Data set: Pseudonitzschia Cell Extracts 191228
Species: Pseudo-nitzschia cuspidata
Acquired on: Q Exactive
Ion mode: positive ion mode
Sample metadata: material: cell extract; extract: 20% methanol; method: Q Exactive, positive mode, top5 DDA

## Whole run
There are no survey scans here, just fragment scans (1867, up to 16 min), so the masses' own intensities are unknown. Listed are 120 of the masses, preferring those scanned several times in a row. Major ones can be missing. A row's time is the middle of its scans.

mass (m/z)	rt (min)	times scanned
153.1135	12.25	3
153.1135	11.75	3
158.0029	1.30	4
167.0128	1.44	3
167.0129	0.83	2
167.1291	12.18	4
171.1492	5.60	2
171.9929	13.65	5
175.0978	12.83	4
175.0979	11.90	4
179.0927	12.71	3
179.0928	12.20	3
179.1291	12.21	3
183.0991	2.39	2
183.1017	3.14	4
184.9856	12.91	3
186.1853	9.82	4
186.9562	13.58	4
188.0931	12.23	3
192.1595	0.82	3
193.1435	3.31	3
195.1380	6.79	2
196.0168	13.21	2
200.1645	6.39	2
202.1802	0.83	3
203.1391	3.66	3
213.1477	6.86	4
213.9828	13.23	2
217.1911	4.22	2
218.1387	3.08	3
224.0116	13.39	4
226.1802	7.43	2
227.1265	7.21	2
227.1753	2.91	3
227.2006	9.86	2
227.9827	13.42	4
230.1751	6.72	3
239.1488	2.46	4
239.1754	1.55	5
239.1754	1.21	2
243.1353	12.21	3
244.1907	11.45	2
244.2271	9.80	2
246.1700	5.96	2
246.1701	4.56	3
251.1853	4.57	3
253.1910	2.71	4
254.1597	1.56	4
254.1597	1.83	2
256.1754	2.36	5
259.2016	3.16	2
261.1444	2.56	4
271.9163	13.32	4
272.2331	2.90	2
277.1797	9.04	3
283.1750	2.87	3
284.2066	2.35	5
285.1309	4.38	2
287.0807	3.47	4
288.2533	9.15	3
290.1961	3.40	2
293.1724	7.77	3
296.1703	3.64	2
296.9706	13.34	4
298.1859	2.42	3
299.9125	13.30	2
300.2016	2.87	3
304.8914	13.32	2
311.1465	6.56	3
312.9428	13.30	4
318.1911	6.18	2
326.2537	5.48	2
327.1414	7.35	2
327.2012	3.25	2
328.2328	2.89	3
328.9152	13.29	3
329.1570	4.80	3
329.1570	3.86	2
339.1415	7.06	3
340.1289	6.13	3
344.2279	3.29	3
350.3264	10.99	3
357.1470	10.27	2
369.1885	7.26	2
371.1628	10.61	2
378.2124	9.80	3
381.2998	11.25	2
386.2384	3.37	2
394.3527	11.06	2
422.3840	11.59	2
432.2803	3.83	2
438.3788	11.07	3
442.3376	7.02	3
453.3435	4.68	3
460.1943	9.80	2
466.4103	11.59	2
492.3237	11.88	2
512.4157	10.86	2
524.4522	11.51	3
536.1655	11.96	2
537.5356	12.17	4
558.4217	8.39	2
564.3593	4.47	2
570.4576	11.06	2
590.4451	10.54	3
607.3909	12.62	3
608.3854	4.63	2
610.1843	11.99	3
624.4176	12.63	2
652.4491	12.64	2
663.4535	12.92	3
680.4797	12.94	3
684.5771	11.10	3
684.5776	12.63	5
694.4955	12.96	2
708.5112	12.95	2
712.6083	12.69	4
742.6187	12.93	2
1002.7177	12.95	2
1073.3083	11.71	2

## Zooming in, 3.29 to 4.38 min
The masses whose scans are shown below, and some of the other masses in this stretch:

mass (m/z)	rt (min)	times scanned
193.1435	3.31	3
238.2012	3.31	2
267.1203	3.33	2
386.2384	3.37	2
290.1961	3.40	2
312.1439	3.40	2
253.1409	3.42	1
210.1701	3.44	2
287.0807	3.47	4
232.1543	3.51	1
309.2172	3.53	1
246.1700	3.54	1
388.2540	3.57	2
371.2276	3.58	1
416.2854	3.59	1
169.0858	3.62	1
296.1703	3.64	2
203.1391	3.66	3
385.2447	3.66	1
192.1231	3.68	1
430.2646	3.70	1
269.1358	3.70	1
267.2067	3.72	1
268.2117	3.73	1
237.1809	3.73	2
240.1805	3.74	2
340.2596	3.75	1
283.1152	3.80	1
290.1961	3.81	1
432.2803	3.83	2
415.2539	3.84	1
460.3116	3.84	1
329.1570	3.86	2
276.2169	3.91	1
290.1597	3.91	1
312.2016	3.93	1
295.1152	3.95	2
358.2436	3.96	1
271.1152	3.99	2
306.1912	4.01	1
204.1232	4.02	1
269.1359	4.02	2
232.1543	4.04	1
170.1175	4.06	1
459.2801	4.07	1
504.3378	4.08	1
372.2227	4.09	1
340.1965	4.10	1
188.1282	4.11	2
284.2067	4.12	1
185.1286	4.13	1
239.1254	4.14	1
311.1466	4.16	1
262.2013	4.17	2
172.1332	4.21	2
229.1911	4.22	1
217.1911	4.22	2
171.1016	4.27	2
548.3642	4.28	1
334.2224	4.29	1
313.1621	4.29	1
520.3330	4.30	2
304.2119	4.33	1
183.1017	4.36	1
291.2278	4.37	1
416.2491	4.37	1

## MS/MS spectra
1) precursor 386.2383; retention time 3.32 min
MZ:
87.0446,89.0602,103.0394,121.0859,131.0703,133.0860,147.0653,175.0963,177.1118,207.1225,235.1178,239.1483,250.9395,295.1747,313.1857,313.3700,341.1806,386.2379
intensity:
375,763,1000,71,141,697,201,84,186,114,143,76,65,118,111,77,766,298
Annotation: C16H36NO9+; most likely C16H32O9 as [M+NH4]+. No structure assigned.
Chance of each structure for C16H32O9 [M+NH4]+: CCOC(=O)COCCOCCOCCOCCOCCOCCO, p=14% | other, p=86%
Fragment ions: 87.0446 = C4H7O2+ | 89.0602 = C4H9O2+ | 103.0394 = C4H7O3+ | 121.0859 = C5H13O3+ | 131.0703 = C6H11O3+ | 133.0860 = C6H13O3+ | 147.0653 = C6H11O4+ | 175.0963 = C8H15O4+ | 177.1118 = C8H17O4+ | 207.1225 = C9H19O5+ loss of C7H17NO4 | 313.1857 = C13H29O8+ loss of C3H7NO | 341.1806 = C14H29O9+ loss of C2H7N | 386.2379 = precursor

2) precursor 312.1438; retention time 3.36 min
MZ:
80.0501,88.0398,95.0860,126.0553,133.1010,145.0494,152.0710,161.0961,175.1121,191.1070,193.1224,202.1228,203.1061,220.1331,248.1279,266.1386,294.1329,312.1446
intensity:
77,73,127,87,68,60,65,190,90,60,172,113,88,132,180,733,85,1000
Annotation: 3-Pyrrolidineacetic acid, 2-carboxy-4-[(1Z,3E,5R)-5-carboxy-1-methyl-1,3-hexadien-1-yl]-, (2S,3S,4S)-, C15H21NO6, [M+H]+, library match (level 2). SMILES CC(=CC=CC(C)C(=O)O)C1CNC(C(=O)O)C1CC(=O)O.
Fragment ions: 80.0501 = C5H6N+ | 88.0398 = C3H6NO2+ | 95.0860 = C7H11+ | 126.0553 = C6H8NO2+ loss of C9H14O4 | 133.1010 = C10H13+ loss of C5H9NO6 | 152.0710 = C8H10NO2+ loss of C7H12O4 | 161.0961 = C11H13O+ loss of C4H9NO5 | 175.1121 = C12H15O+ loss of C3H7NO5 | 191.1070 = C12H15O2+ loss of C3H7NO4 | 193.1224 = C12H17O2+ loss of C3H5NO4 | 202.1228 = C13H16NO+ loss of C2H6O5 | 220.1331 = C13H18NO2+ loss of C2H4O4 | 248.1279 = C14H18NO3+ loss of CH2O2 + H2O | 266.1386 = C14H20NO4+ loss of CH2O2 | 312.1446 = precursor

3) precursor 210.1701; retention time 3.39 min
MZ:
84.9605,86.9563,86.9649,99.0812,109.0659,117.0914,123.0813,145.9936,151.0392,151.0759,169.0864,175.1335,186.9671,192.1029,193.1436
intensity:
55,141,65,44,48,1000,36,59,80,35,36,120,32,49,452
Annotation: C9H24NO4+; most likely C9H20O4 as [M+NH4]+. No structure assigned.
Chance of each structure for C9H20O4 [M+NH4]+: 3-[3-(3-hydroxypropoxy)propoxy]propan-1-ol, OCCCOCCCOCCCO, p=18% | other, p=82%
Fragment ions: 99.0812 = C6H11O+ | 109.0659 = C7H9O+ | 117.0914 = C6H13O2+ | 175.1335 = C9H19O3+ loss of H2O + NH3 | 193.1436 = C9H21O4+ loss of NH3

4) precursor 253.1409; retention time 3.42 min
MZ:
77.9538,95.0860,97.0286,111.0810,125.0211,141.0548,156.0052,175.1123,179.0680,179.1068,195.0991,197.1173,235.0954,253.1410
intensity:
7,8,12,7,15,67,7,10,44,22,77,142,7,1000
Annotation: Best ion formula, uncertain: C12H22NaO4+.
Fragment ions: 95.0860 = C7H11+ loss of C5H11NaO4 | 97.0286 = C5H5O2+ | 111.0810 = C7H11O+ loss of C5H11NaO3 | 125.0211 = C4H6NaO3+ loss of C8H16O | 141.0548 = C7H9O3+ | 175.1123 = C12H15O+ | 179.0680 = C8H12NaO3+ loss of C4H10O | 179.1068 = C11H15O2+ | 195.0991 = C9H16NaO3+ loss of C3H6O | 197.1173 = C11H17O3+ | 253.1410 = precursor

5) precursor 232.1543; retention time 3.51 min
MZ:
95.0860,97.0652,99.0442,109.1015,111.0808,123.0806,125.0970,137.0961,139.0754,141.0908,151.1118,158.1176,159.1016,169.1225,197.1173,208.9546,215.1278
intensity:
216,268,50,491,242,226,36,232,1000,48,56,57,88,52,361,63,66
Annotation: Ion formula C11H22NO4+; adduct and structure open.
Fragment ions: 95.0860 = C7H11+ loss of C4H11NO4 | 97.0652 = C6H9O+ loss of C5H13NO3 | 99.0442 = C5H7O2+ loss of C6H15NO2 | 109.1015 = C8H13+ loss of C3H9NO4 | 111.0808 = C7H11O+ loss of C4H11NO3 | 123.0806 = C8H11O+ | 137.0961 = C9H13O+ | 139.0754 = C8H11O2+ | 141.0908 = C8H13O2+ loss of C3H9NO2 | 151.1118 = C10H15O+ | 158.1176 = C8H16NO2+ loss of C3H6O2 | 159.1016 = C8H15O3+ loss of C3H7NO | 169.1225 = C10H17O2+ loss of CH5NO2 | 197.1173 = C11H17O3+ loss of H2O + NH3 | 215.1278 = C11H19O4+ loss of NH3

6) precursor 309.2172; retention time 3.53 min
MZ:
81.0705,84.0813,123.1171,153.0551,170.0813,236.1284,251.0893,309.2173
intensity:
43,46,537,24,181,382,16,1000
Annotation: Ion formula C17H29N2O3+; adduct and structure open.
Chance of each structure for C17H28N2O3 [M+H]+: CC1(C)CC(NC(=O)C2CC=CCC2C(=O)O)CC(C)(C)N1, p=20% | CC1=CC(=O)C(C)C(C(=O)NC2CC(C)(C)NC(C)(C)C2)O1 (in silico), p=3% | other, p=77%
Fragment ions: 81.0705 = C6H9+ | 84.0813 = C5H10N+ | 123.1171 = C9H15+ loss of C8H14N2O3 | 153.0551 = C8H9O3+ loss of C9H20N2 | 170.0813 = C8H12NO3+ loss of C9H17N | 236.1284 = C13H18NO3+ loss of C4H11N | 309.2173 = precursor

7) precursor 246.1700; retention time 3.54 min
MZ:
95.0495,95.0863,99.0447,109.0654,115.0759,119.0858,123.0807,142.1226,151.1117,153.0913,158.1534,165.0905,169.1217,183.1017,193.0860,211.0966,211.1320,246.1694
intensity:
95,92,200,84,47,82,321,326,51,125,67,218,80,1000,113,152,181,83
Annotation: Ion formula C12H24NO4+; adduct and structure open.
Fragment ions: 95.0495 = C6H7O+ | 95.0863 = C7H11+ loss of C5H13NO4 | 99.0447 = C5H7O2+ loss of C7H17NO2 | 109.0654 = C7H9O+ | 115.0759 = C6H11O2+ loss of C6H13NO2 | 119.0858 = C9H11+ | 123.0807 = C8H11O+ | 151.1117 = C10H15O+ | 153.0913 = C9H13O2+ | 165.0905 = C10H13O2+ | 183.1017 = C10H15O3+ | 246.1694 = precursor

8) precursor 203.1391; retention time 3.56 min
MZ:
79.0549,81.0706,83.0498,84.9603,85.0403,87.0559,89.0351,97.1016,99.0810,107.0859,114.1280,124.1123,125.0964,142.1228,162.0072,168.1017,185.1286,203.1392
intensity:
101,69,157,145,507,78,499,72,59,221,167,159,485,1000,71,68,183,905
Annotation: C9H19N2O3+; most likely C9H18N2O3 as [M+H]+. No structure assigned.
Fragment ions: 79.0549 = C6H7+ | 81.0706 = C6H9+ loss of C3H10N2O3 | 83.0498 = C5H7O+ loss of C4H12N2O2 | 85.0403 = C3H5N2O+ loss of C6H14O2 | 87.0559 = C3H7N2O+ loss of C6H12O2 | 89.0351 = C2H5N2O2+ loss of C7H14O | 97.1016 = C7H13+ loss of C2H6N2O3 | 99.0810 = C6H11O+ loss of C3H8N2O2 | 107.0859 = C8H11+ | 114.1280 = C7H16N+ loss of C2H3NO3 | 124.1123 = C8H14N+ loss of CH5NO3 | 125.0964 = C8H13O+ loss of CH6N2O2 | 142.1228 = C8H16NO+ loss of CH3NO2 | 168.1017 = C9H14NO2+ loss of H2O + NH3 | 185.1286 = C9H17N2O2+ loss of H2O | 203.1392 = precursor

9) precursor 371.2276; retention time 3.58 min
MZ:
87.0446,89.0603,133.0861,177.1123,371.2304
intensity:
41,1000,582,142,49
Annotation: Ion formula C16H35O9+; adduct and structure open. Likely class: Organooxygen compounds.
Fragment ions: 87.0446 = C4H7O2+ | 89.0603 = C4H9O2+ | 133.0861 = C6H13O3+ | 177.1123 = C8H17O4+ loss of C8H18O5 | 371.2304 = precursor

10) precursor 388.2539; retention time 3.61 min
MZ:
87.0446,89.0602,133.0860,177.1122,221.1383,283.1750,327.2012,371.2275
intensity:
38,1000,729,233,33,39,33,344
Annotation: C16H34O9, seen as [M+NH4]+; assigned to Octaethylene glycol, OCCOCCOCCOCCOCCOCCOCCOCCO. Likely class: Organooxygen compounds.
Chance of each structure for C16H34O9 [M+NH4]+: Octaethylene glycol, OCCOCCOCCOCCOCCOCCOCCOCCO, p=92% | other, p=8%
Fragment ions: 89.0602 = C4H9O2+ (piece *CCOCCO) | 133.0860 = C6H13O3+ (piece *CCOCCOCCO) | 177.1122 = C8H17O4+ (piece *CCOCCOCCOCCO) | 371.2275 = C16H35O9+ loss of NH3

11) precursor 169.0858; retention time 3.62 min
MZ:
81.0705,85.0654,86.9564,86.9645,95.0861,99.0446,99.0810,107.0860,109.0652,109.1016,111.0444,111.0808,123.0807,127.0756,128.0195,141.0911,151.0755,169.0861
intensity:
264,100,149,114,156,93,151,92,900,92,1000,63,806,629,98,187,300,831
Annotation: Ion formula C9H13O3+; adduct and structure open.
Chance of each structure for C9H12O3 [M+H]+: 3-methyl-2-(3-oxobutyl)-2H-furan-5-one, CC(=O)CCC1OC(=O)C=C1C, p=11% | Epoxyoxophorone, CC1(C)CC(=O)C2OC2(C)C1=O, p=4% | 2-(3-oxobutyl)cyclopentane-1,3-dione, CC(=O)CCC1C(=O)CCC1=O, p=3% | CC(=O)CCC1=C(C)COC1=O (in silico), p=3% | other, p=79%
Fragment ions: 81.0705 = C6H9+ loss of C3H4O3 | 85.0654 = C5H9O+ loss of C4H4O2 | 95.0861 = C7H11+ loss of C2H2O3 | 99.0446 = C5H7O2+ loss of C4H6O | 99.0810 = C6H11O+ loss of C3H2O2 | 107.0860 = C8H11+ loss of CH2O3 | 109.0652 = C7H9O+ loss of C2H4O2 | 111.0444 = C6H7O2+ loss of C3H6O | 111.0808 = C7H11O+ loss of C2H2O2 | 123.0807 = C8H11O+ loss of CH2O2 | 127.0756 = C7H11O2+ loss of C2H2O | 141.0911 = C8H13O2+ loss of CO | 151.0755 = C9H11O2+ loss of H2O | 169.0861 = precursor

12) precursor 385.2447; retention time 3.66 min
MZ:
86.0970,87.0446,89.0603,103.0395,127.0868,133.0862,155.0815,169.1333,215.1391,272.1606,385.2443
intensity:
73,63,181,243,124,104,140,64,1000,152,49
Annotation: C18H33N4O5+; most likely C18H32N4O5 as [M+H]+. No structure assigned. Likely class: Polypeptides.
Chance of each structure for C18H32N4O5 [M+H]+: CCC(C)C(N)C(=O)NCC(=O)N1CCCC1C(=O)NC(C(=O)O)C(C)C (in silico), p=11% | CC(C)CC(N)C(=O)NCC(=O)N1CCCC1C(=O)NC(C(=O)O)C(C)C (in silico), p=11% | other, p=78%
Fragment ions: 86.0970 = C5H12N+ | 87.0446 = C4H7O2+ | 103.0395 = C4H7O3+ | 127.0868 = C6H11N2O+ | 155.0815 = C7H11N2O2+ | 169.1333 = C9H17N2O+ | 215.1391 = C10H19N2O3+ loss of C8H14N2O2 | 272.1606 = C12H22N3O4+ loss of C6H11NO | 385.2443 = precursor

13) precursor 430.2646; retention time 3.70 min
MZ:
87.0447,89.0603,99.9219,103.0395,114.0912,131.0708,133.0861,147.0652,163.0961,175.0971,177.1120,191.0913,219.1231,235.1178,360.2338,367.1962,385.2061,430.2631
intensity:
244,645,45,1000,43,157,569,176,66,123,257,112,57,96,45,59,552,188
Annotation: C18H40NO10+; most likely C18H36O10 as [M+NH4]+. No structure assigned.
Chance of each structure for C18H36O10 [M+NH4]+: CCOC(=O)COCCOCCOCCOCCOCCOCCOCCO, p=35% | COC(=O)CCOCCOCCOCCOCCOCCOCCOCCO, p=13% | other, p=52%
Fragment ions: 87.0447 = C4H7O2+ | 89.0603 = C4H9O2+ | 103.0395 = C4H7O3+ | 131.0708 = C6H11O3+ | 133.0861 = C6H13O3+ | 147.0652 = C6H11O4+ | 163.0961 = C7H15O4+ | 175.0971 = C8H15O4+ | 177.1120 = C8H17O4+ | 191.0913 = C8H15O5+ | 219.1231 = C10H19O5+ | 235.1178 = C10H19O6+ | 367.1962 = C16H31O9+ | 430.2631 = precursor

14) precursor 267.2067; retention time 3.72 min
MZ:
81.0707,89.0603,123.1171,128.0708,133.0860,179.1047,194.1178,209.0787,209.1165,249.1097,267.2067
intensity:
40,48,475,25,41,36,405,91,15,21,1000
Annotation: Ion formula C15H27N2O2+; adduct and structure open.
Fragment ions: 81.0707 = C6H9+ loss of C9H18N2O2 | 123.1171 = C9H15+ loss of C6H12N2O2 | 128.0708 = C6H10NO2+ loss of C9H17N | 194.1178 = C11H16NO2+ loss of C4H11N | 267.2067 = precursor

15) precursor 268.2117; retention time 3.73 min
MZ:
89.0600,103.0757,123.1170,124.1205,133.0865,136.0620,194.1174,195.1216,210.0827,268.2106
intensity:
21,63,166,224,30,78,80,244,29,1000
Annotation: No confident formula. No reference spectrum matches.

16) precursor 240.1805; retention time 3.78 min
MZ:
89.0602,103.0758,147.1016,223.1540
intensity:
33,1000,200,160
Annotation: C10H22O5, seen as [M+NH4]+; assigned to Tetraglyme, COCCOCCOCCOCCOC.
Chance of each structure for C10H22O5 [M+NH4]+: Tetraglyme, COCCOCCOCCOCCOC, p=97% | other, p=3%
Fragment ions: 103.0758 = C5H11O2+ (piece *CCOCCOC) | 147.1016 = C7H15O3+ (piece *CCOCCOCCOC) | 223.1540 = C10H23O5+ loss of NH3

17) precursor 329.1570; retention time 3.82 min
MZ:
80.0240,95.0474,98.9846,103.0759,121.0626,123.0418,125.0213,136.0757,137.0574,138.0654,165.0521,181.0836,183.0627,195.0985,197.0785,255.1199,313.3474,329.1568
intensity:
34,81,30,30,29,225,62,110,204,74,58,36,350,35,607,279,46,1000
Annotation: C14H26NaO7+; most likely C14H26O7 as [M+Na]+. No structure assigned.
Fragment ions: 95.0474 = C4H8NaO+ | 103.0759 = C5H11O2+ | 121.0626 = C6H10NaO+ | 123.0418 = C5H8NaO2+ | 125.0213 = C4H6NaO3+ | 137.0574 = C6H10NaO2+ loss of C8H16O5 | 165.0521 = C7H10NaO3+ loss of C7H16O4 | 181.0836 = C8H14NaO3+ loss of C6H12O4 | 183.0627 = C7H12NaO4+ loss of C7H14O3 | 197.0785 = C8H14NaO4+ loss of C6H12O3 | 329.1568 = precursor

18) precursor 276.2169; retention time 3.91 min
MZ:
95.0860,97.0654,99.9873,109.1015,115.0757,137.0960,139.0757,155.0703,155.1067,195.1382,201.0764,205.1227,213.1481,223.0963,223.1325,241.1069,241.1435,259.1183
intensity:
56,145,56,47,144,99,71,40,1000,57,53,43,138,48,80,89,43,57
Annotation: Best ion formula, uncertain: C14H30NO4+. The call may need more than this one scan. Much of the strong signal is not assigned to this ion.

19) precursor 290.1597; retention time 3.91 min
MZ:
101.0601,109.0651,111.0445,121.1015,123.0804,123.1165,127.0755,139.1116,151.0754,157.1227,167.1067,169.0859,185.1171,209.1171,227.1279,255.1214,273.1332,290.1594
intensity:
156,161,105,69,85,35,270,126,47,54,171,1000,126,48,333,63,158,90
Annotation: Ion formula C13H24NO6+; adduct and structure open.
Fragment ions: 101.0601 = C5H9O2+ loss of C8H15NO4 | 109.0651 = C7H9O+ loss of C6H15NO5 | 111.0445 = C6H7O2+ loss of C7H17NO4 | 121.1015 = C9H13+ loss of C4H11NO6 | 123.0804 = C8H11O+ loss of C5H13NO5 | 127.0755 = C7H11O2+ loss of C6H13NO4 | 139.1116 = C9H15O+ loss of C4H9NO5 | 151.0754 = C9H11O2+ | 157.1227 = C9H17O2+ loss of C4H7NO4 | 167.1067 = C10H15O2+ loss of C3H9NO4 | 169.0859 = C9H13O3+ loss of C4H11NO3 | 185.1171 = C10H17O3+ loss of C3H7NO3 | 209.1171 = C12H17O3+ | 227.1279 = C12H19O4+ loss of CH5NO2 | 273.1332 = C13H21O6+ loss of NH3 | 290.1594 = precursor

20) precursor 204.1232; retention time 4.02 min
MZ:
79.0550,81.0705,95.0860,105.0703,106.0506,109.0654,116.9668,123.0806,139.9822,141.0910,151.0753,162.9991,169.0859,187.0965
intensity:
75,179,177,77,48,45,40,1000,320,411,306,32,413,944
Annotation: Ion formula C9H18NO4+; adduct and structure open.
Fragment ions: 79.0550 = C6H7+ | 81.0705 = C6H9+ loss of C3H9NO4 | 95.0860 = C7H11+ loss of C2H7NO4 | 105.0703 = C8H9+ | 109.0654 = C7H9O+ | 123.0806 = C8H11O+ | 141.0910 = C8H13O2+ loss of CH5NO2 | 151.0753 = C9H11O2+ loss of 2 H2O + NH3 | 169.0859 = C9H13O3+ loss of H2O + NH3 | 187.0965 = C9H15O4+ loss of NH3

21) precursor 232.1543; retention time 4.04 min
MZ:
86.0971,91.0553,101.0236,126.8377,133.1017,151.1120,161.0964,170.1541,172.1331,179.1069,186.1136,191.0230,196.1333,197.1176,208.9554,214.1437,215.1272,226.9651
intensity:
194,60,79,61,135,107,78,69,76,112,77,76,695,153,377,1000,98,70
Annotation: Ion formula C11H22NO4+; adduct and structure open.
Fragment ions: 86.0971 = C5H12N+ loss of C6H10O4 | 91.0553 = C7H7+ | 101.0236 = C4H5O3+ loss of C7H17NO | 133.1017 = C10H13+ | 151.1120 = C10H15O+ | 161.0964 = C11H13O+ | 170.1541 = C10H20NO+ loss of CH2O3 | 172.1331 = C9H18NO2+ loss of C2H4O2 | 179.1069 = C11H15O2+ loss of 2 H2O + NH3 | 186.1136 = C9H16NO3+ loss of C2H6O | 196.1333 = C11H18NO2+ loss of 2 H2O | 197.1176 = C11H17O3+ loss of H2O + NH3 | 214.1437 = C11H20NO3+ loss of H2O

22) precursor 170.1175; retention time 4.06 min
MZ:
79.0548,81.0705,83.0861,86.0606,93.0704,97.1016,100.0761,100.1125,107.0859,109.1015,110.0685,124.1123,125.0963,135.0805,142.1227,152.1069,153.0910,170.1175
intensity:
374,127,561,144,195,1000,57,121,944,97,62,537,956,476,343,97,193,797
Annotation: Ion formula C9H16NO2+; adduct and structure open.
Fragment ions: 79.0548 = C6H7+ loss of C3H9NO2 | 81.0705 = C6H9+ loss of C3H7NO2 | 83.0861 = C6H11+ loss of C3H5NO2 | 86.0606 = C4H8NO+ loss of C5H8O | 93.0704 = C7H9+ loss of C2H7NO2 | 97.1016 = C7H13+ loss of C2H3NO2 | 100.0761 = C5H10NO+ loss of C4H6O | 100.1125 = C6H14N+ loss of C3H2O2 | 107.0859 = C8H11+ loss of CH5NO2 | 109.1015 = C8H13+ loss of CH3NO2 | 124.1123 = C8H14N+ loss of CH2O2 | 125.0963 = C8H13O+ loss of CH3NO | 135.0805 = C9H11O+ loss of H2O + NH3 | 142.1227 = C8H16NO+ loss of CO | 152.1069 = C9H14NO+ loss of H2O | 153.0910 = C9H13O2+ loss of NH3 | 170.1175 = precursor

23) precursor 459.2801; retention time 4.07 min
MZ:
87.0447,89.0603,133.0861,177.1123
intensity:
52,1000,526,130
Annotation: Ion formula C20H43O11+; adduct and structure open.
Fragment ions: 87.0447 = C4H7O2+ | 89.0603 = C4H9O2+ | 133.0861 = C6H13O3+ | 177.1123 = C8H17O4+

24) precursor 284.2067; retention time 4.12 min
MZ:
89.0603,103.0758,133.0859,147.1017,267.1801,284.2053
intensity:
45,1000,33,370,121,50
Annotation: C12H30NO6+; most likely C12H26O6 as [M+NH4]+. No structure assigned. Likely class: Organooxygen compounds.
Fragment ions: 89.0603 = C4H9O2+ | 103.0758 = C5H11O2+ | 147.1017 = C7H15O3+ | 267.1801 = C12H27O6+ loss of NH3 | 284.2053 = precursor

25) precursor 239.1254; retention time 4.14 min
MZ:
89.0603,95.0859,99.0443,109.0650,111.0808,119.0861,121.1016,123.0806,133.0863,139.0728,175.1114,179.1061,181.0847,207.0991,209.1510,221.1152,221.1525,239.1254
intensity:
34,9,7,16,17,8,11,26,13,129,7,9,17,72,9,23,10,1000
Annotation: Best ion formula, uncertain: C11H20NaO4+.
Fragment ions: 89.0603 = C4H9O2+ loss of C7H11NaO2 | 95.0859 = C7H11+ loss of C4H9NaO4 | 99.0443 = C5H7O2+ loss of C6H13NaO2 | 109.0650 = C7H9O+ | 111.0808 = C7H11O+ loss of C4H9NaO3 | 119.0861 = C9H11+ | 121.1016 = C9H13+ | 123.0806 = C8H11O+ | 133.0863 = C6H13O3+ loss of C5H7NaO | 139.0728 = C6H12NaO2+ loss of C5H8O2 | 181.0847 = C8H14NaO3+ loss of C3H6O | 207.0991 = C10H16NaO3+ loss of CH4O | 221.1152 = C11H18NaO3+ loss of H2O | 239.1254 = precursor

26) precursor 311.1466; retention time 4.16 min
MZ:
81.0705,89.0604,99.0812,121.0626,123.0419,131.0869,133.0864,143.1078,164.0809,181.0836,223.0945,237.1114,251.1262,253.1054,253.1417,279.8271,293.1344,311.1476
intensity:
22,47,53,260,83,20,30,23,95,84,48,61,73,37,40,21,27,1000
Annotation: Best ion formula, uncertain: C14H24NaO6+.
Fragment ions: 81.0705 = C6H9+ | 89.0604 = C4H9O2+ | 99.0812 = C6H11O+ | 121.0626 = C6H10NaO+ loss of C8H14O5 | 123.0419 = C5H8NaO2+ loss of C9H16O4 | 131.0869 = C10H11+ | 133.0864 = C6H13O3+ loss of C8H11NaO3 | 143.1078 = C8H15O2+ loss of C6H9NaO4 | 181.0836 = C8H14NaO3+ loss of C6H10O3 | 223.0945 = C10H16NaO4+ loss of C4H8O2 | 237.1114 = C11H18NaO4+ loss of C3H6O2 | 251.1262 = C12H20NaO4+ loss of C2H4O2 | 253.1054 = C11H18NaO5+ loss of C3H6O | 253.1417 = C12H22NaO4+ loss of C2H2O2 | 311.1476 = precursor

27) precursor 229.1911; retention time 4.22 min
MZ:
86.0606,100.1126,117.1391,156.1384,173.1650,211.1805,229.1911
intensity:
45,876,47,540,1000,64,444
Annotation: [M+H]+ of C12H24N2O2, probably N-[6-(propanoylamino)hexyl]propanamide, CCC(=O)NCCCCCCNC(=O)CC. Likely class: Carboxylic acids and derivatives.
Chance of each structure for C12H24N2O2 [M+H]+: N-[6-(propanoylamino)hexyl]propanamide, CCC(=O)NCCCCCCNC(=O)CC, p=74% | other, p=26%
Fragment ions: 86.0606 = C4H8NO+ (piece *CNC(=O)CC) | 100.1126 = C6H14N+ loss of C6H11NO2 | 117.1391 = C6H17N2+ loss of C6H8O2 | 156.1384 = C9H18NO+ (piece *CCCCCCNC(=O)CC) | 173.1650 = C9H21N2O+ (piece *NCCCCCCNC(=O)CC) | 211.1805 = C12H23N2O+ loss of H2O | 229.1911 = precursor

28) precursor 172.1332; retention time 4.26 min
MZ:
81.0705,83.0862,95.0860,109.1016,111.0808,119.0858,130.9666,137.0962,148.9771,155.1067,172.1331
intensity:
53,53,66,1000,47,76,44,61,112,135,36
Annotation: Ion formula C9H18NO2+; adduct and structure open.
Fragment ions: 81.0705 = C6H9+ loss of C3H9NO2 | 83.0862 = C6H11+ loss of C3H7NO2 | 95.0860 = C7H11+ loss of C2H7NO2 | 109.1016 = C8H13+ loss of CH5NO2 | 111.0808 = C7H11O+ loss of C2H7NO | 119.0858 = C9H11+ loss of 2 H2O + NH3 | 137.0962 = C9H13O+ loss of H2O + NH3 | 155.1067 = C9H15O2+ loss of NH3 | 172.1331 = precursor

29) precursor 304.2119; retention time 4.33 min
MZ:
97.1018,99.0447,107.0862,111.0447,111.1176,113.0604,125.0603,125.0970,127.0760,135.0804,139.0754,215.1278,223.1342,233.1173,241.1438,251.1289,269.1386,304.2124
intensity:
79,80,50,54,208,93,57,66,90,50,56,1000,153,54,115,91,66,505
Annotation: Best ion formula, uncertain: C15H30NO5+.
Fragment ions: 97.1018 = C7H13+ | 99.0447 = C5H7O2+ | 107.0862 = C8H11+ | 111.0447 = C6H7O2+ | 111.1176 = C8H15+ loss of C7H15NO5 | 113.0604 = C6H9O2+ loss of C9H21NO3 | 125.0603 = C7H9O2+ | 125.0970 = C8H13O+ loss of C7H17NO4 | 127.0760 = C7H11O2+ loss of C8H19NO3 | 135.0804 = C9H11O+ | 139.0754 = C8H11O2+ | 215.1278 = C11H19O4+ loss of C4H11NO | 223.1342 = C13H19O3+ | 241.1438 = C13H21O4+ | 304.2124 = precursor

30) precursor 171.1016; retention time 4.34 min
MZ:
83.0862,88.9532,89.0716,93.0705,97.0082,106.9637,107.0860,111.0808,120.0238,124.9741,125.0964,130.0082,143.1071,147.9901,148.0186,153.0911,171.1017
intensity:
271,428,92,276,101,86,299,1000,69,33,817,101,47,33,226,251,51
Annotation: C9H15O3+; most likely C9H14O3 as [M+H]+. No structure assigned.
Fragment ions: 83.0862 = C6H11+ loss of C3H4O3 | 93.0705 = C7H9+ loss of C2H6O3 | 107.0860 = C8H11+ loss of CH2O2 + H2O | 111.0808 = C7H11O+ loss of C2H4O2 | 125.0964 = C8H13O+ loss of CH2O2 | 143.1071 = C8H15O2+ loss of CO | 153.0911 = C9H13O2+ loss of H2O | 171.1017 = precursor

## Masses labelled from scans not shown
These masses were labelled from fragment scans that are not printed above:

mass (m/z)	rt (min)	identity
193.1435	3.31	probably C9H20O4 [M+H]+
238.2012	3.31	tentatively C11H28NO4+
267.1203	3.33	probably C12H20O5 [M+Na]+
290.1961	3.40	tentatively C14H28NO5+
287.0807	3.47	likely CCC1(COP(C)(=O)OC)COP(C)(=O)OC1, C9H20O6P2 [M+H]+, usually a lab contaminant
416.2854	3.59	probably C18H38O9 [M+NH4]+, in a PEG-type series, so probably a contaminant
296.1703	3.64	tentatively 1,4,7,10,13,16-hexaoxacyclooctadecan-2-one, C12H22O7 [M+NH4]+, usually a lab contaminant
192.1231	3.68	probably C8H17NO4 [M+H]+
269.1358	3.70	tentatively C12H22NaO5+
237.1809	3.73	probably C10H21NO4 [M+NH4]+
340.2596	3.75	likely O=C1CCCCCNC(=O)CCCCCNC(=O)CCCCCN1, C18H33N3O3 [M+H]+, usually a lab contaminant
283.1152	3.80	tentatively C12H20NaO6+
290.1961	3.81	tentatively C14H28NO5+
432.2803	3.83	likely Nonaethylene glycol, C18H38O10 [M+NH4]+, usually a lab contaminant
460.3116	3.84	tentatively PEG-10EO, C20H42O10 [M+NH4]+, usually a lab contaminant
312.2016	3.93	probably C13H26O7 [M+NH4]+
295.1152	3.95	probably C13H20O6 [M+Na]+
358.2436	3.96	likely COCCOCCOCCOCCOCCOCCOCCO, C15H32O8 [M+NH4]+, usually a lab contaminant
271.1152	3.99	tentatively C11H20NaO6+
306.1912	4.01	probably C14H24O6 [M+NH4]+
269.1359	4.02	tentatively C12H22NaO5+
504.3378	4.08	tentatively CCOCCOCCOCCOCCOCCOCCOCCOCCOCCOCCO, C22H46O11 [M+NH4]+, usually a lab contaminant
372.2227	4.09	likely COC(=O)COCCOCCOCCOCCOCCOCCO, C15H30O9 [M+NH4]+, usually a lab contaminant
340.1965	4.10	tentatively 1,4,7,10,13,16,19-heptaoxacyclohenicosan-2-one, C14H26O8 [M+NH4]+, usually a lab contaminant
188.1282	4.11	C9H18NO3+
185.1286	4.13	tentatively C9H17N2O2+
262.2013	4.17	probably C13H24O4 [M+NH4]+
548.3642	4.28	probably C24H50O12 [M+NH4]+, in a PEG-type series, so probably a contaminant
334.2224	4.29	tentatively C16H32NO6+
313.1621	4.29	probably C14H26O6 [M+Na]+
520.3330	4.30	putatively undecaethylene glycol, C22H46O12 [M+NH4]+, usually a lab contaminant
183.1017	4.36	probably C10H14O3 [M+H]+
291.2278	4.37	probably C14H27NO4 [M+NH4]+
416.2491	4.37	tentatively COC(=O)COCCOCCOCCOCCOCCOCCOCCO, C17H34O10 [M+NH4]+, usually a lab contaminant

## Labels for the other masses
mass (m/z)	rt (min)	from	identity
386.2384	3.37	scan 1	probably C16H32O9 [M+NH4]+
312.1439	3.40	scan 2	putatively 3-Pyrrolidineacetic acid, 2-carboxy-4-[(1Z,3E,5R)-5-carboxy-1-methyl-1,3-hexadien-1-yl]-, (2S,3S,4S)-, C15H21NO6 [M+H]+
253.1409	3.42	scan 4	tentatively C12H22NaO4+
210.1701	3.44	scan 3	probably C9H20O4 [M+NH4]+
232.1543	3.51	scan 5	C11H22NO4+
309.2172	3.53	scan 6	C17H29N2O3+
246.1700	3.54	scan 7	C12H24NO4+
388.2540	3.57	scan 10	Octaethylene glycol, C16H34O9 [M+NH4]+, usually a lab contaminant
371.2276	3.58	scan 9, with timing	probably [M+H]+ of the molecule that gives 388.2540 (Octaethylene glycol), usually a lab contaminant
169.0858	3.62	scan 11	C9H13O3+
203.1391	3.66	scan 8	probably C9H18N2O3 [M+H]+
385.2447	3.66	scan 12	probably C18H32N4O5 [M+H]+
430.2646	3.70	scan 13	probably C18H36O10 [M+NH4]+
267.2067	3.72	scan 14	C15H27N2O2+
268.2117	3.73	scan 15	unknown
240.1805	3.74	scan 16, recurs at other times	Tetraglyme, C10H22O5 [M+NH4]+, usually a lab contaminant (perhaps background, or a peak's tail)
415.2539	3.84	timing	probably [M+H]+ of the molecule that gives 432.2803 (likely Nonaethylene glycol), usually a lab contaminant
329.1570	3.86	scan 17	probably C14H26O7 [M+Na]+
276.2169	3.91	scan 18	tentatively C14H30NO4+ (the spectrum may be mixed)
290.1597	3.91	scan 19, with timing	probably [M+NH4]+ of the molecule that gives 295.1152 (C13H20O6)
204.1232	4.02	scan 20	C9H18NO4+
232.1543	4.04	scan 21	C11H22NO4+
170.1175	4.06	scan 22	C9H16NO2+
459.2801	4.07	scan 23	C20H43O11+, in a PEG-type series, so probably a contaminant
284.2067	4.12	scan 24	probably C12H26O6 [M+NH4]+
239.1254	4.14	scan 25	tentatively C11H20NaO4+
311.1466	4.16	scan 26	tentatively C14H24NaO6+
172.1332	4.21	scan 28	C9H18NO2+
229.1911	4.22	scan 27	likely N-[6-(propanoylamino)hexyl]propanamide, C12H24N2O2 [M+H]+
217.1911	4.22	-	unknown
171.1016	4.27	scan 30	probably C9H14O3 [M+H]+
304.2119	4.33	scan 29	tentatively C15H30NO5+

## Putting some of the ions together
- At 3.57 min, 2 masses probably come from one molecule, Octaethylene glycol (C16H34O9), usually a lab contaminant: 388.2540 [M+NH4]+ and 371.2276 [M+H]+.
- At 3.83 min, 2 masses probably come from one molecule, likely Nonaethylene glycol (C18H38O10), usually a lab contaminant: 432.2803 [M+NH4]+ and 415.2539 [M+H]+.
- At 3.95 min, 2 masses probably come from one molecule, C13H20O6: 295.1152 [M+Na]+ and 290.1597 [M+NH4]+.